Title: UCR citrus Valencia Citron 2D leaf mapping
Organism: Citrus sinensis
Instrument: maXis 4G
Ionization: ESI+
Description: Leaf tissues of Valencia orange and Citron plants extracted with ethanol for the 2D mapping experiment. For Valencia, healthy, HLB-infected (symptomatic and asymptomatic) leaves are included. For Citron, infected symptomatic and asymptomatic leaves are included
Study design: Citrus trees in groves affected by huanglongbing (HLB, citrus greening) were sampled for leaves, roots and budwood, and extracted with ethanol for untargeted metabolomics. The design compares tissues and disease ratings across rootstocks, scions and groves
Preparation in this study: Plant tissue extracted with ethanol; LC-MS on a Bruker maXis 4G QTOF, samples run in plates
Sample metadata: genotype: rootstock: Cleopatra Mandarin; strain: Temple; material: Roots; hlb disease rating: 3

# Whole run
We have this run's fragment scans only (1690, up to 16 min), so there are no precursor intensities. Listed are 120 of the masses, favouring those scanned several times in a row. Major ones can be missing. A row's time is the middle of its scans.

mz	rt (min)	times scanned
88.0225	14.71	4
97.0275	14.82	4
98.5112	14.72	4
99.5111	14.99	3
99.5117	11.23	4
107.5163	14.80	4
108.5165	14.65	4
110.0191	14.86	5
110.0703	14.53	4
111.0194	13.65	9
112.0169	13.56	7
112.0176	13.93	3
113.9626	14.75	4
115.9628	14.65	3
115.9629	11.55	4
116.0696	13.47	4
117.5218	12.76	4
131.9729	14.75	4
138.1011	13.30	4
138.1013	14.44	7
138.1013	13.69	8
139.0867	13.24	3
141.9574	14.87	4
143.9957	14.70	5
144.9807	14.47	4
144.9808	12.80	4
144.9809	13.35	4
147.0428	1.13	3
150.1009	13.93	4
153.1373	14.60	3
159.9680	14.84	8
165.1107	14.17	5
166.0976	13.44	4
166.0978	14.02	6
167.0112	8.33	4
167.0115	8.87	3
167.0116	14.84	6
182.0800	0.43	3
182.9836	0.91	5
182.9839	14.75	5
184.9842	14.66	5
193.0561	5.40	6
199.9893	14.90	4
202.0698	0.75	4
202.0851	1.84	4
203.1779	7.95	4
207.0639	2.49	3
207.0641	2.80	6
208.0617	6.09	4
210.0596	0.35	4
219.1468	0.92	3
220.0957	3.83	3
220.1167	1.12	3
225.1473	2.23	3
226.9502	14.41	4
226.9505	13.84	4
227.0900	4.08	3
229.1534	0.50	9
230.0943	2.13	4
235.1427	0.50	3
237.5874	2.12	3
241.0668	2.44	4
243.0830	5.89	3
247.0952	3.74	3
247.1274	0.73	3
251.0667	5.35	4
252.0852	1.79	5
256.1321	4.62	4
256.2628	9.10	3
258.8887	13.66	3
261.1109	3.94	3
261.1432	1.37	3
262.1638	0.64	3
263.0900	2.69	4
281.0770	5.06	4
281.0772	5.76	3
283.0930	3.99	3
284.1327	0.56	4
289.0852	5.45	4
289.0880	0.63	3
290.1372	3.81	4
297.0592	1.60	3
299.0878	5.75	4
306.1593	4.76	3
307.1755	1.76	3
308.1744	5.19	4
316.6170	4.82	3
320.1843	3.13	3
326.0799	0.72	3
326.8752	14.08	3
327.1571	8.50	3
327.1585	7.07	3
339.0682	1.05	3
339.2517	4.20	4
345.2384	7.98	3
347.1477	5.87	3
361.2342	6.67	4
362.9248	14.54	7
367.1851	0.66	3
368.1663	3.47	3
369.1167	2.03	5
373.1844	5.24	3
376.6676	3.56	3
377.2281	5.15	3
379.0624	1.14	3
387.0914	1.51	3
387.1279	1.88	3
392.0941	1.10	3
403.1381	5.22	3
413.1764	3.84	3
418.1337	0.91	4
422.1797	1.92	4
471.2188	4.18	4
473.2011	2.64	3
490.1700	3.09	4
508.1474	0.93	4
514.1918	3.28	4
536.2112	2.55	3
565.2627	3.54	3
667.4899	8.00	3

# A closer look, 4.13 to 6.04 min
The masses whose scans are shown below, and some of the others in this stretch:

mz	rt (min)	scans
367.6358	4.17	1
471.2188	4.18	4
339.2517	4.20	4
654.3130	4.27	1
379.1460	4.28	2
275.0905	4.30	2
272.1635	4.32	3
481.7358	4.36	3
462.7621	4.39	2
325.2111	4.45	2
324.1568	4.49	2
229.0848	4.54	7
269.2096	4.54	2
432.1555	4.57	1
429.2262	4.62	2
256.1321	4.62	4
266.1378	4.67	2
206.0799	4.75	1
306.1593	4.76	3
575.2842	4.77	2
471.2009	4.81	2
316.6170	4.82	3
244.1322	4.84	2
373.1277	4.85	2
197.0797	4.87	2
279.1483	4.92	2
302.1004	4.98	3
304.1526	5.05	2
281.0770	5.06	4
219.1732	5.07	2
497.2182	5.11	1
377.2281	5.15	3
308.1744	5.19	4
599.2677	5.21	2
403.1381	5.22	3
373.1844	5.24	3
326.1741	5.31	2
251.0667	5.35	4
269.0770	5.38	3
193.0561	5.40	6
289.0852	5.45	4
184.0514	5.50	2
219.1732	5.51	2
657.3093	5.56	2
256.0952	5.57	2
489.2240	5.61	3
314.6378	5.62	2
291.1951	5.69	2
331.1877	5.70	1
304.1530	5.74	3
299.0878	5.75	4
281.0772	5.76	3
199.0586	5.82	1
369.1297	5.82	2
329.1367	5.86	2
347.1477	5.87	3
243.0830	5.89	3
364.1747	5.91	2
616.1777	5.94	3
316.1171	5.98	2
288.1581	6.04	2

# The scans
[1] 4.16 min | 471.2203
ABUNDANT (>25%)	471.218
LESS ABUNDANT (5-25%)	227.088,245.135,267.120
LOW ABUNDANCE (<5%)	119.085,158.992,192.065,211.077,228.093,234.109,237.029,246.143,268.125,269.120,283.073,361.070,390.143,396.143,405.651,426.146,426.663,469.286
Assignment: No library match. Formula: undetermined. Fragments with one fitting formula: 119.085 C9H11+.

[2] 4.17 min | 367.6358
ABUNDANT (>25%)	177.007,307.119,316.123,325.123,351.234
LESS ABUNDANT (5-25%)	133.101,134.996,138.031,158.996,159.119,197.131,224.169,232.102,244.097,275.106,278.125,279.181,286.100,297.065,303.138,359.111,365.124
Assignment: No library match. Formula: undetermined. Fragments with one fitting formula: 133.101 C10H13+.

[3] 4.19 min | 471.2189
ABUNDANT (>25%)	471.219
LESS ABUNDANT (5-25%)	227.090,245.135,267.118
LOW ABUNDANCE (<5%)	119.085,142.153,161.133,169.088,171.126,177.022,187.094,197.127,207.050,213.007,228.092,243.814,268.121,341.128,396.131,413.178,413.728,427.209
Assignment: Best ion formula, uncertain: C21H36NaO10+. A better scan would help confirm this.
Peaks:
- 119.085: C9H11+
- 227.090: C11H15O5+
- 245.135: C10H22NaO5+
- 267.118: C12H20NaO5+
- 471.219: precursor

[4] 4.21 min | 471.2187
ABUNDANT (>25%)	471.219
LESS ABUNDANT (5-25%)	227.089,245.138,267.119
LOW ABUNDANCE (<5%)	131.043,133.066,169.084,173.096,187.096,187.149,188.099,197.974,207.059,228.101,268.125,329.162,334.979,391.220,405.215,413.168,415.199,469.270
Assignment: Best ion formula, uncertain: C21H36NaO10+. A better scan would help confirm this.
Peaks:
- 169.084: C9H13O3+
- 173.096: C12H13O+
- 245.138: C12H21O5+
- 267.119: C12H20NaO5+
- 471.219: precursor

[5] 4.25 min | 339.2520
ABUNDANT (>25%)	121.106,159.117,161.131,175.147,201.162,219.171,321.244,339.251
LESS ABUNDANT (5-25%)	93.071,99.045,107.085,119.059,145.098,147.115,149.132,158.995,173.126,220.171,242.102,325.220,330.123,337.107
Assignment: Best ion formula, uncertain: C20H35O4+.

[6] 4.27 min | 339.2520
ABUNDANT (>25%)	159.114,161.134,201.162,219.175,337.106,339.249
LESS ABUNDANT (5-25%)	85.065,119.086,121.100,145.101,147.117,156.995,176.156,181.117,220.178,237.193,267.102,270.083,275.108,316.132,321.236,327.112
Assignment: Best ion formula, uncertain: C20H35O4+.

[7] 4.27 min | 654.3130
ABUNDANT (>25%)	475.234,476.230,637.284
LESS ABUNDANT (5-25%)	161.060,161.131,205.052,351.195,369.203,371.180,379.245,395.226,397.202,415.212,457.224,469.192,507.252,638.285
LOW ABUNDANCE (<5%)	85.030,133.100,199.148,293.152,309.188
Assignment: Best ion formula, uncertain: C38H44N3O7+.
Peaks:
- 133.100: C10H13+
- 161.131: C12H17+
- 199.148: C15H19+
- 293.152: C20H21O2+
- 309.188: C14H29O7+
- 369.203: C23H29O4+
- 371.180: C17H27N2O7+
- 379.245: C22H35O5+
- 397.202: C27H27NO2+•
- 457.224: C32H29N2O+ loss of C6H15NO6
- 469.192: C25H29N2O7+ loss of C13H15N
- 475.234: C32H31N2O2+ loss of C6H13NO5
- 476.230: C31H30N3O2+ loss of C7H14O5
- 507.252: C34H35O4+ loss of C4H9N3O3
- 637.284: C38H41N2O7+ loss of NH3

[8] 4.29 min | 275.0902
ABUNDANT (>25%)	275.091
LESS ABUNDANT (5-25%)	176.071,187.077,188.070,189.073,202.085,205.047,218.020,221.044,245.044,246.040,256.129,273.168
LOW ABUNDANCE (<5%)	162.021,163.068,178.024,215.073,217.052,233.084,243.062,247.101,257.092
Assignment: The ion is C15H15O5+. A better scan would help confirm this.

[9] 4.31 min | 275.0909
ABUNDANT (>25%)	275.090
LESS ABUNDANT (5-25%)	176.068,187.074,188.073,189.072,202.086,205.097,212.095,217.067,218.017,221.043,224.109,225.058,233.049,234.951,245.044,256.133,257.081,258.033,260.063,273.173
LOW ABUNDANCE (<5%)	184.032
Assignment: The ion is C15H15O5+. A better scan would help confirm this.

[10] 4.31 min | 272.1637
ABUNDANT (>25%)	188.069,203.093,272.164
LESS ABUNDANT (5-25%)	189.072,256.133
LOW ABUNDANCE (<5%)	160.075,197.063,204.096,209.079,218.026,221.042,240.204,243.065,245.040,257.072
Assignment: Likely formula C17H21NO2 ([M+H]+, ion C17H22NO2+).
Chance of each structure for C17H21NO2 [M+H]+:
- COc1cccc2c(=O)cc(CCC=C(C)C)n(C)c12 (in silico), p=0.19
- something else, p=0.81
Peaks:
- 188.069: C11H10NO2+ loss of C6H12
- 203.093: C12H13NO2+•
- 272.164: precursor

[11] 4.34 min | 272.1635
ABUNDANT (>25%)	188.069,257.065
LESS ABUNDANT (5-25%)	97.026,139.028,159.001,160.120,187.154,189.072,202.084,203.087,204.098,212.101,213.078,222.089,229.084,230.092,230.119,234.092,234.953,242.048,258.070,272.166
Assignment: Best ion formula, uncertain: C17H22NO2+.

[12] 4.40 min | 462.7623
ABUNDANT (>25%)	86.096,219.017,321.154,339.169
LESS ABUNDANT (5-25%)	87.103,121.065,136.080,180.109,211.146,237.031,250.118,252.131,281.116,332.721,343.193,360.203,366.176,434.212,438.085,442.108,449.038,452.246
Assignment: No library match. Formula: undetermined. Fragments with one fitting formula: 86.096 C5H12N+. Possible markers: 86.096 (leucine or isoleucine immonium).

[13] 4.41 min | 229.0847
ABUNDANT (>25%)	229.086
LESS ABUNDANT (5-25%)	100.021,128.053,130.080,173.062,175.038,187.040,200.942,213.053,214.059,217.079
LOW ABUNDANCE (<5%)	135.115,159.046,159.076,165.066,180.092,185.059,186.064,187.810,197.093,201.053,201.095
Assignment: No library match. Formula: undetermined. Neutral losses: C2H4 to 201.053.

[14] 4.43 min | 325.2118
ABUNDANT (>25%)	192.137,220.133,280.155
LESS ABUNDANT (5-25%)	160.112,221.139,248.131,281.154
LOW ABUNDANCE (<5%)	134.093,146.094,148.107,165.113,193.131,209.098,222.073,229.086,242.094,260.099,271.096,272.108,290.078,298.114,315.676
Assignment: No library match. Formula: undetermined. Neutral losses: C2H7N to 280.155. Fragments with one fitting formula: 160.112 C11H14N+.

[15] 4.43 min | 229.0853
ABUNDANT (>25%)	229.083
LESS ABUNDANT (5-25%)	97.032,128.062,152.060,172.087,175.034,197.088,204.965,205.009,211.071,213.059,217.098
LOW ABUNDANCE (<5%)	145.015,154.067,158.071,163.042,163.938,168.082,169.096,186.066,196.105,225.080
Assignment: Best ion formula, uncertain: C14H13O3+.

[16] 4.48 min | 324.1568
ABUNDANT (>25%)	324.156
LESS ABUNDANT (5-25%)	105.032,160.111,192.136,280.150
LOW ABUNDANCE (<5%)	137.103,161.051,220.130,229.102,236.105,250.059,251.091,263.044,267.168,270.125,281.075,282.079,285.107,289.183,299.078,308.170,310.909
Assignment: Best ion formula, uncertain: C20H22NO3+. A better scan would help confirm this.

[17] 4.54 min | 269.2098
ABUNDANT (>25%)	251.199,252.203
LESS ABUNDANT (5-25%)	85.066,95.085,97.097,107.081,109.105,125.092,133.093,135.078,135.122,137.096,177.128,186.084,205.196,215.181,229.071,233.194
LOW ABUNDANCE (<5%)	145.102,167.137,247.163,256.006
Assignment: The ion is C16H29O3+.
Chance of each structure for C16H28O3 [M+H]+:
- NP45, CC1(C)CCCC2(C)C1CCC(C)(O)C2CC(=O)O, p=0.19
- Pseudopyronine A, CCCCCCC1=C(O)CC(CCCCC)OC1=O, p=0.05
- something else, p=0.76
Peaks:
- 95.085: C7H11+ loss of C9H18O3
- 137.096: C9H13O+ loss of C7H16O2
- 251.199: C16H27O2+ loss of H2O

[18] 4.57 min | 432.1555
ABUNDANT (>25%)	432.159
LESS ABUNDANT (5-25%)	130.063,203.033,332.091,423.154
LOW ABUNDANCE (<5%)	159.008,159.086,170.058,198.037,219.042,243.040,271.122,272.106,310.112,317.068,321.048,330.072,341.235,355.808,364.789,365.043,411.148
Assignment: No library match. Formula: undetermined. Fragments with one fitting formula: 130.063 C9H8N+. Possible markers: 130.063 (indole methylene).

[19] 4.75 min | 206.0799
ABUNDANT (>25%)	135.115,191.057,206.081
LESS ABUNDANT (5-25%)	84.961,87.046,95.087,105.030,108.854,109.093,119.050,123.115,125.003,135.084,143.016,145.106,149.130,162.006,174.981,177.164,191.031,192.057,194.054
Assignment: Best ion formula, uncertain: C11H12NO3+. Some main peaks are unassigned, so the spectrum may be mixed.

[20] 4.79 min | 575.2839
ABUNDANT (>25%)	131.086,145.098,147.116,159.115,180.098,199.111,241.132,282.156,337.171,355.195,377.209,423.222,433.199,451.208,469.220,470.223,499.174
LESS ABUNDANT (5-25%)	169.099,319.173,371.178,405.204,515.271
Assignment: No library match. Formula: undetermined. Fragments with one fitting formula: 159.115 C12H15+, 147.116 C11H15+.

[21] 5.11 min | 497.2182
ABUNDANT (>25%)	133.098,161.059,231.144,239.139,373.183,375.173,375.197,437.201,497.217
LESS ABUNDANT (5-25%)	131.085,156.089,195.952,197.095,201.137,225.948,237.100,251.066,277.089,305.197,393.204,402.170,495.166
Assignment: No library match. Formula: undetermined. Fragments with one fitting formula: 131.085 C10H11+.

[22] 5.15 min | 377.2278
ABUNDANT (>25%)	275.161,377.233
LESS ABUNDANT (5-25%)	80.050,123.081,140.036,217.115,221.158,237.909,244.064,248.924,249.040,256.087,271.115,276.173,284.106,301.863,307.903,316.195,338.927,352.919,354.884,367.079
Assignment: Best ion formula, uncertain: C20H34NaO5+.

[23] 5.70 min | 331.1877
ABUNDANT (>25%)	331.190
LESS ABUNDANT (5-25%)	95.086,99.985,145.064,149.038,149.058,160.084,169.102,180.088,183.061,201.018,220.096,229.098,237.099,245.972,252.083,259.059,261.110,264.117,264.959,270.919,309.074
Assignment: Best ion formula, uncertain: C20H27O4+.

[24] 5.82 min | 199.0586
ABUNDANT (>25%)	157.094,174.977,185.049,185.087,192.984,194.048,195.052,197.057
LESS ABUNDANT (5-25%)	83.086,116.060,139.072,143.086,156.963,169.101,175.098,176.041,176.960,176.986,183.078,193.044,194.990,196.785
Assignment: Best ion formula, uncertain: C9H11O5+. Some main peaks are unassigned, so the spectrum may be mixed.

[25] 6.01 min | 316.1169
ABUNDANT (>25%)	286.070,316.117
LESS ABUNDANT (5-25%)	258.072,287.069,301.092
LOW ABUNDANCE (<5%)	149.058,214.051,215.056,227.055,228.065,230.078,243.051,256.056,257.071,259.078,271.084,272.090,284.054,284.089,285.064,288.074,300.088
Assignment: Likely formula C17H17NO5 ([M+H]+, ion C17H18NO5+). Likely class: Quinolines and derivatives.
Peaks:
- 149.058: C9H9O2+ loss of C8H9NO3
- 272.090: C15H14NO4+ loss of C2H4O
- 286.070: C15H12NO5+ loss of C2H6
- 301.092: C16H15NO5+•
- 316.117: precursor

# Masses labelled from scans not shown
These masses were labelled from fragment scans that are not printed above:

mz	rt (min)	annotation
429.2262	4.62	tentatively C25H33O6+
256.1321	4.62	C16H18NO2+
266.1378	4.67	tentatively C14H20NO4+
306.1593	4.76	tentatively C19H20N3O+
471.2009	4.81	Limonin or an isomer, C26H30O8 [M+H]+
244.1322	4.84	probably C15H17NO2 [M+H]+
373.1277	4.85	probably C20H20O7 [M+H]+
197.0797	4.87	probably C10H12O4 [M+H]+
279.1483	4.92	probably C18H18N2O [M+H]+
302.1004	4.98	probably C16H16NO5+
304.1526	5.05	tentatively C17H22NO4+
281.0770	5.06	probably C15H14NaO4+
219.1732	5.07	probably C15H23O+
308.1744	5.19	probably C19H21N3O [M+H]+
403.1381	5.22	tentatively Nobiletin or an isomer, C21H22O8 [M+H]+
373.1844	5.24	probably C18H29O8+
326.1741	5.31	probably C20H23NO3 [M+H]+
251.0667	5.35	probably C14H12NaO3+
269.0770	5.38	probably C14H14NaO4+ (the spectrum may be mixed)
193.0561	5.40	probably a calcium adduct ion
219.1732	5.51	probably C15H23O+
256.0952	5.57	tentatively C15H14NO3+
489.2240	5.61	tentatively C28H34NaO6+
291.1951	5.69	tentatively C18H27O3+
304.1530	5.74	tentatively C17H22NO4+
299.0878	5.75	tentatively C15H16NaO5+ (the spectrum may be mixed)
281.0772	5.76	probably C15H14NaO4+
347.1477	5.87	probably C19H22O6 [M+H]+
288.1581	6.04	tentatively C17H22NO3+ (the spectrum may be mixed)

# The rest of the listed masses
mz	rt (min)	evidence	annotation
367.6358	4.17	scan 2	unknown
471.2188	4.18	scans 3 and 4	tentatively C21H36NaO10+
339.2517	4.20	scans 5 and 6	tentatively C20H35O4+
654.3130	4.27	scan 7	tentatively C38H44N3O7+
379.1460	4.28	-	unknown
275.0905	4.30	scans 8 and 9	probably C15H15O5+
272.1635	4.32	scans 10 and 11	probably C17H21NO2 [M+H]+
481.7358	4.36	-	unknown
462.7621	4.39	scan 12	unknown
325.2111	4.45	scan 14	unknown
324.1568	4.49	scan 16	tentatively C20H22NO3+
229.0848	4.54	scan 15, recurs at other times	tentatively C14H13O3+ (perhaps background, or a peak's tail)
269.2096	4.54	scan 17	C16H29O3+
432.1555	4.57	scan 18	unknown
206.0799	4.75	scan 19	tentatively C11H12NO3+ (the spectrum may be mixed)
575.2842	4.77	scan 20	unknown
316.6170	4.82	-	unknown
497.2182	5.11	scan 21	unknown
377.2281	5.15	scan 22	tentatively C20H34NaO5+
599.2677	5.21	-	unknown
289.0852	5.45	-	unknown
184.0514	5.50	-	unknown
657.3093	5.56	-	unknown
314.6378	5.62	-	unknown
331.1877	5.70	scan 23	tentatively C20H27O4+
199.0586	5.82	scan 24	tentatively C9H11O5+ (the spectrum may be mixed)
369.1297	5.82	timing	probably [M+Na]+ of the molecule that gives 347.1477 (C19H22O6)
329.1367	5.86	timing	probably [M+H-H2O]+ of the molecule that gives 347.1477 (C19H22O6)
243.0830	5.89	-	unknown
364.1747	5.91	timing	probably [M+NH4]+ of the molecule that gives 347.1477 (C19H22O6)
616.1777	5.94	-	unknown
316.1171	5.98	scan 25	probably C17H17NO5 [M+H]+

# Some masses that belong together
- At 5.87 min, 4 masses probably come from one molecule, C19H22O6: 347.1477 [M+H]+, 369.1297 [M+Na]+, 364.1747 [M+NH4]+ and 329.1367 [M+H-H2O]+.